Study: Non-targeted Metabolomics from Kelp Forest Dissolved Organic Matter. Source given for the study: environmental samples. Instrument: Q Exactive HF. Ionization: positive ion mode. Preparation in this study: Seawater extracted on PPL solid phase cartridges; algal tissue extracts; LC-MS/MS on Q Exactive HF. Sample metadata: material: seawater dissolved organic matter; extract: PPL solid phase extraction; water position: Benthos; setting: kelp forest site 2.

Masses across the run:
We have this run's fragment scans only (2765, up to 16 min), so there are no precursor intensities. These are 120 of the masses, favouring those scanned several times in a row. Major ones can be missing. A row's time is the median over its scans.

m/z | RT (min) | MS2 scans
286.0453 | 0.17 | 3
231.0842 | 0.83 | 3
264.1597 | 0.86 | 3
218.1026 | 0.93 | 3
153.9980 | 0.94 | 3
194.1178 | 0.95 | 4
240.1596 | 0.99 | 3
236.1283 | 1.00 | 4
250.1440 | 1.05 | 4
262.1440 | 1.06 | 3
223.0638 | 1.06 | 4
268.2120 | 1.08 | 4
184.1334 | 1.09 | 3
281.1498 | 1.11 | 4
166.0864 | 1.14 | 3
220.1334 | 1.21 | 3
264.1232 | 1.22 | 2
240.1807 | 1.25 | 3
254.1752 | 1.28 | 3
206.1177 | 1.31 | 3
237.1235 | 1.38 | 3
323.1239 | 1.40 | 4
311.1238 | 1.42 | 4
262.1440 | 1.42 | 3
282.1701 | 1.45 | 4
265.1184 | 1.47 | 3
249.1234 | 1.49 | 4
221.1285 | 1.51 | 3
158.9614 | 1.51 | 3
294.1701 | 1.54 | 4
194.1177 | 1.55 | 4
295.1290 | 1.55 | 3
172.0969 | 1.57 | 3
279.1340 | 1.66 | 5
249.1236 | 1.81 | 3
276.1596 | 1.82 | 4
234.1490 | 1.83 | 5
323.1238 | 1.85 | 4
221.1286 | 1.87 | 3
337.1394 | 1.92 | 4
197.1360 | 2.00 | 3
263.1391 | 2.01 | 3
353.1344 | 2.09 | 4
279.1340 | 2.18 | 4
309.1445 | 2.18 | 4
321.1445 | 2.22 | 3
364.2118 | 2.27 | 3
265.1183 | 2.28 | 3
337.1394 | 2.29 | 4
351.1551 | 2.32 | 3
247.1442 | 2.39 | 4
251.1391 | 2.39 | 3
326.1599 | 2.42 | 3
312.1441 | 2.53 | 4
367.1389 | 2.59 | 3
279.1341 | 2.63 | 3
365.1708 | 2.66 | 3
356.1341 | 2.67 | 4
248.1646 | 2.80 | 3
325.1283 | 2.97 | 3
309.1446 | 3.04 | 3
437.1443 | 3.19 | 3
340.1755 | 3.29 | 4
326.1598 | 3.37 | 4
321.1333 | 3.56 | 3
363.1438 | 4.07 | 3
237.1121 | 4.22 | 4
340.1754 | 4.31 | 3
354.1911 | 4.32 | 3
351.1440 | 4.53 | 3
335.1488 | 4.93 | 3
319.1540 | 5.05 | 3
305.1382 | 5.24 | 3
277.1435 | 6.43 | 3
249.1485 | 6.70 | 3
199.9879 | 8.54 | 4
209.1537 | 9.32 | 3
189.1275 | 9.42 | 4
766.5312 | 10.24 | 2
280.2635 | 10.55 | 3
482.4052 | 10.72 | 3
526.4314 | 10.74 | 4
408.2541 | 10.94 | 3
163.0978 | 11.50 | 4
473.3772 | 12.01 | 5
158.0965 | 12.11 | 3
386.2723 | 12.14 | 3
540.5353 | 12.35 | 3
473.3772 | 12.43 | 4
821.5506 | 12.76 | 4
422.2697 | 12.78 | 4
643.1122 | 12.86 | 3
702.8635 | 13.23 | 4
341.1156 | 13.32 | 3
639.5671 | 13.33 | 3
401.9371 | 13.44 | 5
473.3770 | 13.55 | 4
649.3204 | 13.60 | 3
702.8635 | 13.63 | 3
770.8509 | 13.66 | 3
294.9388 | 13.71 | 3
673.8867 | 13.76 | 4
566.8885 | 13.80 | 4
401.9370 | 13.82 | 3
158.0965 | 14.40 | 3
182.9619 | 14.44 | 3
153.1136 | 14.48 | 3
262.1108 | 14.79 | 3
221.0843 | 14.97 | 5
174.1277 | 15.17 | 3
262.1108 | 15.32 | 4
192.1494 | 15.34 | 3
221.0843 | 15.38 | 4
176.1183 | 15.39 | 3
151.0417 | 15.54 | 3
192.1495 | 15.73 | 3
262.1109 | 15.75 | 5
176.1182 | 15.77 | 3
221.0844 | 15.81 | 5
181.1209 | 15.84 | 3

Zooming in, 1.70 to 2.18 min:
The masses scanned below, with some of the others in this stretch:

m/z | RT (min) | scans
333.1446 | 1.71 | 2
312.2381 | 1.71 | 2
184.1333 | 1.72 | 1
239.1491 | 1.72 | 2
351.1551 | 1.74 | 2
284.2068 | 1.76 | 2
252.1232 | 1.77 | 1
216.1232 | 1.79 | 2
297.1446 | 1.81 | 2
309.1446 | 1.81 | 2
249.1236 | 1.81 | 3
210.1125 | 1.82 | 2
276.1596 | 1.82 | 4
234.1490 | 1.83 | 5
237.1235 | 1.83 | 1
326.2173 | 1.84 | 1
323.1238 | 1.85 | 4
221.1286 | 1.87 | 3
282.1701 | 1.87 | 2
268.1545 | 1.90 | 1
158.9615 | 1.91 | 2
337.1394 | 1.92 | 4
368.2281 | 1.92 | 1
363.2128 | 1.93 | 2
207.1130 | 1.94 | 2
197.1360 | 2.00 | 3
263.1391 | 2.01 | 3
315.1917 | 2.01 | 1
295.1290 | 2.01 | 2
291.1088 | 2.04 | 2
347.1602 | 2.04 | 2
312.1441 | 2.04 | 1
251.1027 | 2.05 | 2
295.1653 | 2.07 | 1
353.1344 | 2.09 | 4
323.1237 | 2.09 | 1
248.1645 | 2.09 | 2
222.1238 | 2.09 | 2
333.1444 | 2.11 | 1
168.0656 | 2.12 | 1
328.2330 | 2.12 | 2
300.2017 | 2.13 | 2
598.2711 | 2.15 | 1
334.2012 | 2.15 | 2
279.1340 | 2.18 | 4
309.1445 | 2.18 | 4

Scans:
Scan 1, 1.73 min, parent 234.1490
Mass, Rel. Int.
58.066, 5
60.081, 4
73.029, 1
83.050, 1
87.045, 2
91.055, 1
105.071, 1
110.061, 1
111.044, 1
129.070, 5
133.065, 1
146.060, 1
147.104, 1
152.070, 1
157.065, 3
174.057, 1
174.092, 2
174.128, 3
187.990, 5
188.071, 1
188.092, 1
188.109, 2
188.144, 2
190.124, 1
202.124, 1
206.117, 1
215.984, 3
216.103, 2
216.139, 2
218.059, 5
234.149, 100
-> Ion formula C14H20NO2+; adduct and structure open. This scan alone may not settle the call. Confidence 0.97.
Fragment ions: 234.149 = precursor; 216.139 = C14H18NO+; 206.117 = C12H16NO2+; 202.124 = C13H16NO+; 188.144 = C13H18N+; 174.128 = C12H16N+; 174.092 = C11H12NO+; 157.065 = C11H9O+; 152.070 = C8H10NO2+; 147.104 = C10H13N+•; 146.060 = C9H8NO+; 133.065 = C9H9O+; 129.070 = C10H9+; 111.044 = C6H7O2+; 110.061 = C6H8NO+; 105.071 = C8H9+; 91.055 = C7H7+; 87.045 = C4H7O2+; 83.050 = C5H7O+; 73.029 = C3H5O2+; 60.081 = C3H10N+; 58.066 = C3H8N+

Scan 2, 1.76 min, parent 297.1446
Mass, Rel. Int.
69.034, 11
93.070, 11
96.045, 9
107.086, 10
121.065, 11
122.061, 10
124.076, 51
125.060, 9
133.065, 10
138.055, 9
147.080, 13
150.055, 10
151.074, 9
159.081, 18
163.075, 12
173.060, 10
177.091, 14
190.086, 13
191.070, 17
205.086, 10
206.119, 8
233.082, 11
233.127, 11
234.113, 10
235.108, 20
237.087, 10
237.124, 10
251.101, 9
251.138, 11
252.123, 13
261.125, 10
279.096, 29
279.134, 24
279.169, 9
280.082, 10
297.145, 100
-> Best ion formula, uncertain: C14H21N2O5+. Confidence 0.57.
Fragment ions: 297.145 = precursor; 279.134 = C14H19N2O4+; 261.125 = C14H17N2O3+; 252.123 = C13H18NO4+; 237.124 = C12H17N2O3+; 237.087 = C11H13N2O4+; 235.108 = C12H15N2O3+; 234.113 = C13H16NO3+; 233.082 = C13H13O4+; 205.086 = C12H13O3+; 191.070 = C11H11O3+; 190.086 = C11H12NO2+; 177.091 = C11H13O2+; 173.060 = C11H9O2+; 159.081 = C11H11O+; 150.055 = C8H8NO2+; 147.080 = C10H11O+; 138.055 = C7H8NO2+; 133.065 = C9H9O+; 125.060 = C7H9O2+; 124.076 = C7H10NO+; 122.061 = C7H8NO+; 121.065 = C8H9O+; 107.086 = C8H11+; 96.045 = C5H6NO+; 93.070 = C7H9+; 69.034 = C4H5O+

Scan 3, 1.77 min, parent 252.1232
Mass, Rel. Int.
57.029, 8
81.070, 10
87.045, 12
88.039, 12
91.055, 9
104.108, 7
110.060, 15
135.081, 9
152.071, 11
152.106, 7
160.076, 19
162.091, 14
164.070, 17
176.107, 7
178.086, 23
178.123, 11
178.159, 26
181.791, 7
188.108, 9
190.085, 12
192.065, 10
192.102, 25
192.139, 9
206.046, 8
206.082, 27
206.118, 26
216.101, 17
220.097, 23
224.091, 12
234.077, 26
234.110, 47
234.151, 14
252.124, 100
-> C13H18NO4+; most likely C13H17NO4 as [M+H]+. No structure assigned. Confidence 0.83.
Fragment ions: 252.124 = precursor; 220.097 = C12H14NO3+; 206.118 = C12H16NO2+; 206.082 = C11H12NO3+; 192.102 = C11H14NO2+; 192.065 = C10H10NO3+; 188.108 = C12H14NO+; 178.123 = C11H16NO+; 178.086 = C10H12NO2+; 176.107 = C11H14NO+; 164.070 = C9H10NO2+; 162.091 = C10H12NO+; 160.076 = C10H10NO+; 152.071 = C8H10NO2+; 135.081 = C9H11O+; 110.060 = C6H8NO+; 104.108 = C5H14NO+; 91.055 = C7H7+; 88.039 = C3H6NO2+; 87.045 = C4H7O2+; 81.070 = C6H9+

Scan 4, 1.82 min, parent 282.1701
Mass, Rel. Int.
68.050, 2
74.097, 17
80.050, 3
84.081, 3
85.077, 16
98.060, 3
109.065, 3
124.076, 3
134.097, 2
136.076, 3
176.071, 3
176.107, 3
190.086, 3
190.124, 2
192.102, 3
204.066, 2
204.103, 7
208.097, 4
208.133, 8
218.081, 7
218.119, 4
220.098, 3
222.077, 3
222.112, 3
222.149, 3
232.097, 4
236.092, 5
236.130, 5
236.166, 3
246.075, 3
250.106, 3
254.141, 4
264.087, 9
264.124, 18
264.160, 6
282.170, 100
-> Ion formula C15H24NO4+; adduct and structure open. Confidence 0.99.
Fragment ions: 282.170 = precursor; 264.160 = C15H22NO3+; 236.166 = C14H22NO2+; 236.130 = C13H18NO3+; 222.149 = C13H20NO2+; 222.112 = C12H16NO3+; 220.098 = C12H14NO3+; 218.119 = C13H16NO2+; 208.133 = C12H18NO2+; 208.097 = C11H14NO3+; 204.103 = C12H14NO2+; 192.102 = C11H14NO2+; 190.124 = C12H16NO+; 176.107 = C11H14NO+; 136.076 = C8H10NO+; 134.097 = C9H12N+; 124.076 = C7H10NO+; 109.065 = C7H9O+; 98.060 = C5H8NO+; 84.081 = C5H10N+; 80.050 = C5H6N+; 74.097 = C4H12N+; 68.050 = C4H6N+

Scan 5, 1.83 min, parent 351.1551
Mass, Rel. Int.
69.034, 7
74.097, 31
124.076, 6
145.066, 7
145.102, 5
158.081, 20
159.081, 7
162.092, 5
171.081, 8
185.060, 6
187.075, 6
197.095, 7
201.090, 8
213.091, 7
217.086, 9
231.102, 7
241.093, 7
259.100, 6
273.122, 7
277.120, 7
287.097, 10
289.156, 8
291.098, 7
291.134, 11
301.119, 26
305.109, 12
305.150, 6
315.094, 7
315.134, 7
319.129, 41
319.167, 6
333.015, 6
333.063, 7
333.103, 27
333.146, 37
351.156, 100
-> C17H23N2O6+; most likely C17H22N2O6 as [M+H]+. No structure assigned. This scan alone may not settle the call. Confidence 0.74.
Fragment ions: 351.156 = precursor; 319.129 = C16H19N2O5+; 315.134 = C17H19N2O4+; 305.150 = C16H21N2O4+; 301.119 = C16H17N2O4+; 291.098 = C14H15N2O5+; 289.156 = C16H21N2O3+; 277.120 = C14H17N2O4+; 231.102 = C14H15O3+; 217.086 = C13H13O3+; 213.091 = C14H13O2+; 187.075 = C12H11O2+; 185.060 = C12H9O2+; 171.081 = C12H11O+; 162.092 = C10H12NO+; 159.081 = C11H11O+; 158.081 = C7H12NO3+; 145.102 = C11H13+; 145.066 = C10H9O+; 124.076 = C7H10NO+; 74.097 = C4H12N+; 69.034 = C4H5O+

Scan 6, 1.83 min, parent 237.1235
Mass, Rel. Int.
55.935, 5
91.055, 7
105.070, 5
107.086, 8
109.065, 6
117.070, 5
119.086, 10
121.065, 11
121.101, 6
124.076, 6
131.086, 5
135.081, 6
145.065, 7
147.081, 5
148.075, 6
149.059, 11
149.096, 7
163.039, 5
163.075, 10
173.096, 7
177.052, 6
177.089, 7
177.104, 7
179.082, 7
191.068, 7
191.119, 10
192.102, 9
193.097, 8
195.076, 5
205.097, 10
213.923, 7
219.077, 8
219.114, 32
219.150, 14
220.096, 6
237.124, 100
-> Ion formula C12H17N2O3+; adduct and structure open. Confidence 0.99.
Structure candidates for C12H16N2O3 [M+H]+, most likely first: Cyclobarbital, CCC1(C2=CCCCC2)C(=O)NC(=O)NC1=O, p=9%; Hexobarbital, CN1C(=O)NC(=O)C(C)(C2=CCCCC2)C1=O, p=6%; something else, p=85%
Fragment ions: 237.124 = precursor; 205.097 = C11H13N2O2+; 195.076 = C9H11N2O3+; 193.097 = C10H13N2O2+; 192.102 = C11H14NO2+; 191.119 = C11H15N2O+; 179.082 = C9H11N2O2+; 163.075 = C10H11O2+; 163.039 = C9H7O3+; 149.096 = C10H13O+; 149.059 = C9H9O2+; 147.081 = C10H11O+; 145.065 = C10H9O+; 135.081 = C9H11O+; 131.086 = C10H11+; 124.076 = C7H10NO+; 121.101 = C9H13+; 121.065 = C8H9O+; 119.086 = C9H11+; 117.070 = C9H9+; 109.065 = C7H9O+; 107.086 = C8H11+; 105.070 = C8H9+; 91.055 = C7H7+

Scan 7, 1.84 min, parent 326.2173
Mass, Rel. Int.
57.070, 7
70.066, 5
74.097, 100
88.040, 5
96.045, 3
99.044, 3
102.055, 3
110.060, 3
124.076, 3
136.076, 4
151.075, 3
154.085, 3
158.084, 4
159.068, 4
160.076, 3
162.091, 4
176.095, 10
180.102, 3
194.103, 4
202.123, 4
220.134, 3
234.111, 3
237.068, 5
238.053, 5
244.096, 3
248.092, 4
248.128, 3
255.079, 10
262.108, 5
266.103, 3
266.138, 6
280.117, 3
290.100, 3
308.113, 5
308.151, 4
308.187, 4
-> Best ion formula, uncertain: C14H32NO7+. This spectrum alone may not be enough to confirm it. Confidence 0.65.
Fragment ions: 194.103 = C7H16NO5+; 162.091 = C10H12NO+; 57.070 = C4H9+

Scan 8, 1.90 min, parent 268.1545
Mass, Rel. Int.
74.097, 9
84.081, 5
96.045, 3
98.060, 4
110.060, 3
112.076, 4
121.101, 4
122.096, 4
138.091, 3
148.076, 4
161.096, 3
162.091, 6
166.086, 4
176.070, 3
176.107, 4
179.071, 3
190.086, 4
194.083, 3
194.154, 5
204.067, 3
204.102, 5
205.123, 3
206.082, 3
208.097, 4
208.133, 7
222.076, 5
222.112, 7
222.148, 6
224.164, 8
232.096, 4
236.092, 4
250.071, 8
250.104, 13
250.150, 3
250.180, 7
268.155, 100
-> Ion formula C14H22NO4+; adduct and structure open. Confidence 0.99.
Fragment ions: 268.155 = precursor; 224.164 = C13H22NO2+; 222.112 = C12H16NO3+; 208.133 = C12H18NO2+; 208.097 = C11H14NO3+; 206.082 = C11H12NO3+; 205.123 = C13H17O2+; 204.102 = C12H14NO2+; 194.154 = C12H20NO+; 194.083 = C10H12NO3+; 190.086 = C11H12NO2+; 179.071 = C10H11O3+; 176.107 = C11H14NO+; 166.086 = C9H12NO2+; 162.091 = C10H12NO+; 161.096 = C11H13O+; 148.076 = C9H10NO+; 138.091 = C8H12NO+; 122.096 = C8H12N+; 121.101 = C9H13+; 112.076 = C6H10NO+; 110.060 = C6H8NO+; 98.060 = C5H8NO+; 96.045 = C5H6NO+; 84.081 = C5H10N+; 74.097 = C4H12N+

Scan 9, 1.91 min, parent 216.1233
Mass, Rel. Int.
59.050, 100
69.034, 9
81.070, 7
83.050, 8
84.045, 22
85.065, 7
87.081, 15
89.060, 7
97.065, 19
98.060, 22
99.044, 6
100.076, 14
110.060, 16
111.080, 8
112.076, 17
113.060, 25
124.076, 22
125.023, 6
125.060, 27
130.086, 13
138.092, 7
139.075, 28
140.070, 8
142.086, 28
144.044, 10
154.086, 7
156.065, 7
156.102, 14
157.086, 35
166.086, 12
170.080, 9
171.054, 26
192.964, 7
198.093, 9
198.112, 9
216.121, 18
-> C10H18NO4+; most likely C10H17NO4 as [M+H]+. No structure assigned. Confidence 0.83.
Fragment ions: 216.121 = precursor; 198.112 = C10H16NO3+; 166.086 = C9H12NO2+; 157.086 = C8H13O3+; 156.102 = C8H14NO2+; 156.065 = C7H10NO3+; 154.086 = C8H12NO2+; 142.086 = C7H12NO2+; 140.070 = C7H10NO2+; 139.075 = C8H11O2+; 138.092 = C8H12NO+; 130.086 = C6H12NO2+; 125.060 = C7H9O2+; 124.076 = C7H10NO+; 113.060 = C6H9O2+; 112.076 = C6H10NO+; 111.080 = C7H11O+; 110.060 = C6H8NO+; 100.076 = C5H10NO+; 99.044 = C5H7O2+; 98.060 = C5H8NO+; 97.065 = C6H9O+; 89.060 = C4H9O2+; 87.081 = C5H11O+; 85.065 = C5H9O+; 84.045 = C4H6NO+; 83.050 = C5H7O+; 81.070 = C6H9+; 69.034 = C4H5O+; 59.050 = C3H7O+

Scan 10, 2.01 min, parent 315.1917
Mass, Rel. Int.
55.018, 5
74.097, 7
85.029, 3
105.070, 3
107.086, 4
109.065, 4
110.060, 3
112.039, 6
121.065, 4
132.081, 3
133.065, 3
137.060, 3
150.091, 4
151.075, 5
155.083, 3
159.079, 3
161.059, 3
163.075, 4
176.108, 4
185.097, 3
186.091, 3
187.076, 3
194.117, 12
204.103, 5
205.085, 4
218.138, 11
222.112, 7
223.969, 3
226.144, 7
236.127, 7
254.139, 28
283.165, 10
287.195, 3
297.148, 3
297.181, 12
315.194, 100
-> Neutral losses: H2O to 297.181, CH4O to 283.165. Low-mass fragments fit 150.091 C9H12NO+, 121.065 C8H9O+, 112.039 C5H6NO2+, 110.060 C6H8NO+, 109.065 C7H9O+, 107.086 C8H11+, 105.070 C8H9+, 85.029 C4H5O2+, 74.097 C4H12N+.

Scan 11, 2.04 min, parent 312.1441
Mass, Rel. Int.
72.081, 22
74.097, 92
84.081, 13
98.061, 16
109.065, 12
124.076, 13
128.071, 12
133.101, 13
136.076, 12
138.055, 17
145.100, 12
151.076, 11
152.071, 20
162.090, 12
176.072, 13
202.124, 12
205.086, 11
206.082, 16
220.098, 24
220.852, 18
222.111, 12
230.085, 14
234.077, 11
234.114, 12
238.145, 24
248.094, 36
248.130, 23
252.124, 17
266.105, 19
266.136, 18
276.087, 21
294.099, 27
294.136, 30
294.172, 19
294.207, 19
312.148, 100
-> Neutral losses: C2H4O2 to 252.124, CH2O2 + H2O to 248.130, C2H2O3 to 238.145, C8H13NO5 to 109.065. Low-mass fragments fit 152.071 C8H10NO2+, 151.076 C9H11O2+, 138.055 C7H8NO2+, 128.071 C6H10NO2+, 124.076 C7H10NO+, 109.065 C7H9O+, 98.061 C5H8NO+, 84.081 C5H10N+, 74.097 C4H12N+, 72.081 C4H10N+.

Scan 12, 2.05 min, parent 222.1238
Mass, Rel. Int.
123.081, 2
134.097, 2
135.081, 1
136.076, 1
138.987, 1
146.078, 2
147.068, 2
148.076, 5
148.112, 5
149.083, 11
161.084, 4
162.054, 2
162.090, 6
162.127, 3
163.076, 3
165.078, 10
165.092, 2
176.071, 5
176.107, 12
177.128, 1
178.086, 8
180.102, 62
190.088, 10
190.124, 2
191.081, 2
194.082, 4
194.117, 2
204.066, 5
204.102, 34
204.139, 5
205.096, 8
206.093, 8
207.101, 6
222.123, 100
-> Best ion formula, uncertain: C11H16N3O2+. This spectrum alone may not be enough to confirm it. Confidence 0.79.
Structure candidates for C11H15N3O2 [M+H]+, most likely first: 7,8-dimethoxy-4,5-dihydro-1H-1,3-benzodiazepin-2-amine, COc1cc2c(cc1OC)NC(N)=NCC2, p=31%; 5-(3,4-dimethoxyphenyl)-4,5-dihydro-1H-imidazol-2-amine, COc1ccc(C2CN=C(N)N2)cc1OC, p=8%; something else, p=61%
Fragment ions: 222.123 = precursor; 206.093 = C10H12N3O2+; 180.102 = C10H14NO2+; 176.071 = C10H10NO2+; 165.078 = C9H11NO2+•; 163.076 = C10H11O2+; 149.083 = C9H11NO+•; 148.112 = C10H14N+; 148.076 = C9H10NO+

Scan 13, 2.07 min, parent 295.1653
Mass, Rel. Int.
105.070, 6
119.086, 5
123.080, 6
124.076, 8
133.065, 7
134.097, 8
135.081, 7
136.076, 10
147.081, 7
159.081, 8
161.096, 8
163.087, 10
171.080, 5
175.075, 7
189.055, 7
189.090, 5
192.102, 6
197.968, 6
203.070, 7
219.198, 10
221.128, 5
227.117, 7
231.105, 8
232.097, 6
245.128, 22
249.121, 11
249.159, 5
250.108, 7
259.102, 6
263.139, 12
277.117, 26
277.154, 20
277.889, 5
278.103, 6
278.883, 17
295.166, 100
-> Ion formula C15H23N2O4+; adduct and structure open. This scan alone may not settle the call. Confidence 0.97.
Fragment ions: 295.166 = precursor; 263.139 = C14H19N2O3+; 250.108 = C13H16NO4+; 249.159 = C14H21N2O2+; 245.128 = C14H17N2O2+; 232.097 = C13H14NO3+; 221.128 = C12H17N2O2+; 203.070 = C12H11O3+; 192.102 = C11H14NO2+; 175.075 = C11H11O2+; 171.080 = C12H11O+; 163.087 = C9H11N2O+; 161.096 = C11H13O+; 159.081 = C11H11O+; 147.081 = C10H11O+; 136.076 = C8H10NO+; 135.081 = C9H11O+; 134.097 = C9H12N+; 133.065 = C9H9O+; 124.076 = C7H10NO+; 119.086 = C9H11+; 105.070 = C8H9+

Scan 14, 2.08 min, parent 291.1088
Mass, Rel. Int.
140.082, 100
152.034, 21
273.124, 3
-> Best ion formula, uncertain: C13H15N4O4+. Confidence 0.62.
Fragment ions: 152.034 = C7H6NO3+; 140.082 = C6H10N3O+

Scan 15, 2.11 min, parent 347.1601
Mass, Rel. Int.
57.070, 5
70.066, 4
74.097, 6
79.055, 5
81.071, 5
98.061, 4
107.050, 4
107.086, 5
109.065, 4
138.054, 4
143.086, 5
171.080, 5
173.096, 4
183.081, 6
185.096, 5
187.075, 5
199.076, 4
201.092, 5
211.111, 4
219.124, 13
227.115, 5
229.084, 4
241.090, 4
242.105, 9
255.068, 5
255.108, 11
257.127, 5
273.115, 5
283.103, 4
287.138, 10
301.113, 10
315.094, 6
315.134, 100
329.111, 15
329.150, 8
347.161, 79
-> C18H23N2O5+; most likely C18H22N2O5 as [M+H]+. No structure assigned.

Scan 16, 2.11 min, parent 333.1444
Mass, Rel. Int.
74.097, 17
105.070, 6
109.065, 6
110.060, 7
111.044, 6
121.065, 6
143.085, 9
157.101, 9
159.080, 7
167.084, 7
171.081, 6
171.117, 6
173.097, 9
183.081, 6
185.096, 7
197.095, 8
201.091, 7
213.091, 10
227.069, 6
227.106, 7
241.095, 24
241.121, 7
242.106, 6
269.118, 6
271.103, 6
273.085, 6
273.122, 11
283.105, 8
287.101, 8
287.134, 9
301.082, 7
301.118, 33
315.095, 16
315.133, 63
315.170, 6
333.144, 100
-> Best ion formula, uncertain: C17H21N2O5+.

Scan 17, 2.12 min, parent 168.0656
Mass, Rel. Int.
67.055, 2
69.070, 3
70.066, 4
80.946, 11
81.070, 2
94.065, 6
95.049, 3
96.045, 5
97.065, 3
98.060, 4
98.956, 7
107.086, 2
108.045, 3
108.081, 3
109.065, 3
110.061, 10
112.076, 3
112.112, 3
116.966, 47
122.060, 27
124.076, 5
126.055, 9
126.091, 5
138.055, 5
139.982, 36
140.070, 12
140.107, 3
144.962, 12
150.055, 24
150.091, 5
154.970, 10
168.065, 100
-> Ion formula C8H10NO3+; adduct and structure open.

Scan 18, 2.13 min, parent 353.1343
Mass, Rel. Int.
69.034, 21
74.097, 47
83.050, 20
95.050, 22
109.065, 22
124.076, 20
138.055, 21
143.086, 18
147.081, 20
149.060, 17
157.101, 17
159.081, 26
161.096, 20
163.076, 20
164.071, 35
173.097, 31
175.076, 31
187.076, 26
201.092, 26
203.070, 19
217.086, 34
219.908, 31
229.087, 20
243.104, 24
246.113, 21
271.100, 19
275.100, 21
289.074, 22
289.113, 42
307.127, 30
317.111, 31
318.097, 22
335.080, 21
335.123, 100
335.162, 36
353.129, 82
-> Best ion formula, uncertain: C16H21N2O7+. This scan alone may not settle the call. Confidence 0.89.
Fragment ions: 275.100 = C11H17NO7+•; 246.113 = C14H16NO3+; 229.087 = C14H13O3+; 217.086 = C13H13O3+; 203.070 = C12H11O3+; 201.092 = C13H13O2+; 187.076 = C12H11O2+; 175.076 = C11H11O2+; 173.097 = C12H13O+; 164.071 = C9H10NO2+; 163.076 = C10H11O2+; 161.096 = C11H13O+; 159.081 = C11H11O+; 157.101 = C12H13+; 149.060 = C9H9O2+; 147.081 = C10H11O+; 143.086 = C11H11+; 138.055 = C7H8NO2+; 124.076 = C7H10NO+; 109.065 = C7H9O+; 95.050 = C6H7O+; 83.050 = C5H7O+; 74.097 = C4H12N+; 69.034 = C4H5O+

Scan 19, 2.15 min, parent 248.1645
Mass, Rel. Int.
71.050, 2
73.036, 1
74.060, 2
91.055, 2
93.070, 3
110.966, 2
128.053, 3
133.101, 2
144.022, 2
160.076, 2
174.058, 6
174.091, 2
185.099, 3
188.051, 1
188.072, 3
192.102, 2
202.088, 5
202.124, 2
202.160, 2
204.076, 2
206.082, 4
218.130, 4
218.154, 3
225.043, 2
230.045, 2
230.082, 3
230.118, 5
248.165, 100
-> Best ion formula, uncertain: C15H22NO2+.

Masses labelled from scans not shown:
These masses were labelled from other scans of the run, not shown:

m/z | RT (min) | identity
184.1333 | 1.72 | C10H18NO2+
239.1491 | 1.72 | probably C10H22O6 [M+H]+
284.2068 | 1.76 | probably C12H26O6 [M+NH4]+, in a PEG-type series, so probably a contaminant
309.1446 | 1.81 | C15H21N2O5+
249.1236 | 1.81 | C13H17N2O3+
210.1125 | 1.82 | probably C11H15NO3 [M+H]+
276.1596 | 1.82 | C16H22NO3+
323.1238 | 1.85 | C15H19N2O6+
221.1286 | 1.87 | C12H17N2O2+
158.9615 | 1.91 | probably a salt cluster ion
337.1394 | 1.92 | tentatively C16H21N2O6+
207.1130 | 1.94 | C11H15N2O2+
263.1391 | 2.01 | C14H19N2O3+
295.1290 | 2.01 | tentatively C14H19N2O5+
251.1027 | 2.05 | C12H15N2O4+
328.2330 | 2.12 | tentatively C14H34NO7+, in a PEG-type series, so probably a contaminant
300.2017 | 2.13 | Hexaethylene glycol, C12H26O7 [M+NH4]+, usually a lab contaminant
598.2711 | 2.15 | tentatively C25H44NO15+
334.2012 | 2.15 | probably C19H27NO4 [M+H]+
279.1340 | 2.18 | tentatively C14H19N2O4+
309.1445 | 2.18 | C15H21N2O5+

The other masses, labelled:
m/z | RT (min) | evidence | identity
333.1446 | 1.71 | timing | probably [M+H-H2O]+ of the molecule that gives 351.1551 (C17H22N2O6)
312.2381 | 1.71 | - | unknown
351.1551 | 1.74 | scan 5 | probably C17H22N2O6 [M+H]+
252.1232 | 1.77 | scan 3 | probably C13H17NO4 [M+H]+
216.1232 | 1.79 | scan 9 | probably C10H17NO4 [M+H]+
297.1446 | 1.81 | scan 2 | tentatively C14H21N2O5+
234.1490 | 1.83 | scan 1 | probably C14H20NO2+
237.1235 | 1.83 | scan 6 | C12H17N2O3+
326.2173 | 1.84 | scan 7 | tentatively C14H32NO7+
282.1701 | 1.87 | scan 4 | C15H24NO4+
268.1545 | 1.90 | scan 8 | C14H22NO4+
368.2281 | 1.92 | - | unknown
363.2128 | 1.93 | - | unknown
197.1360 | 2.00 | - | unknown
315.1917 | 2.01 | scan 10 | unknown
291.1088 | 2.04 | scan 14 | tentatively C13H15N4O4+
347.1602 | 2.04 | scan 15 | probably C18H22N2O5 [M+H]+
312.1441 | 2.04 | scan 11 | unknown
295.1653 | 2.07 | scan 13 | probably C15H23N2O4+
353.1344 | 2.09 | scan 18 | tentatively C16H21N2O7+
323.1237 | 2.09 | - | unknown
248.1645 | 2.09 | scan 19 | tentatively C15H22NO2+
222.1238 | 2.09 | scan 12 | tentatively C11H16N3O2+
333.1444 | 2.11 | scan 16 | tentatively C17H21N2O5+
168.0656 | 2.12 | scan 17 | probably C8H10NO3+

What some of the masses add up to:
- At 1.74 min, 2 masses probably come from one molecule, C17H22N2O6: 351.1551 [M+H]+ and 333.1446 [M+H-H2O]+.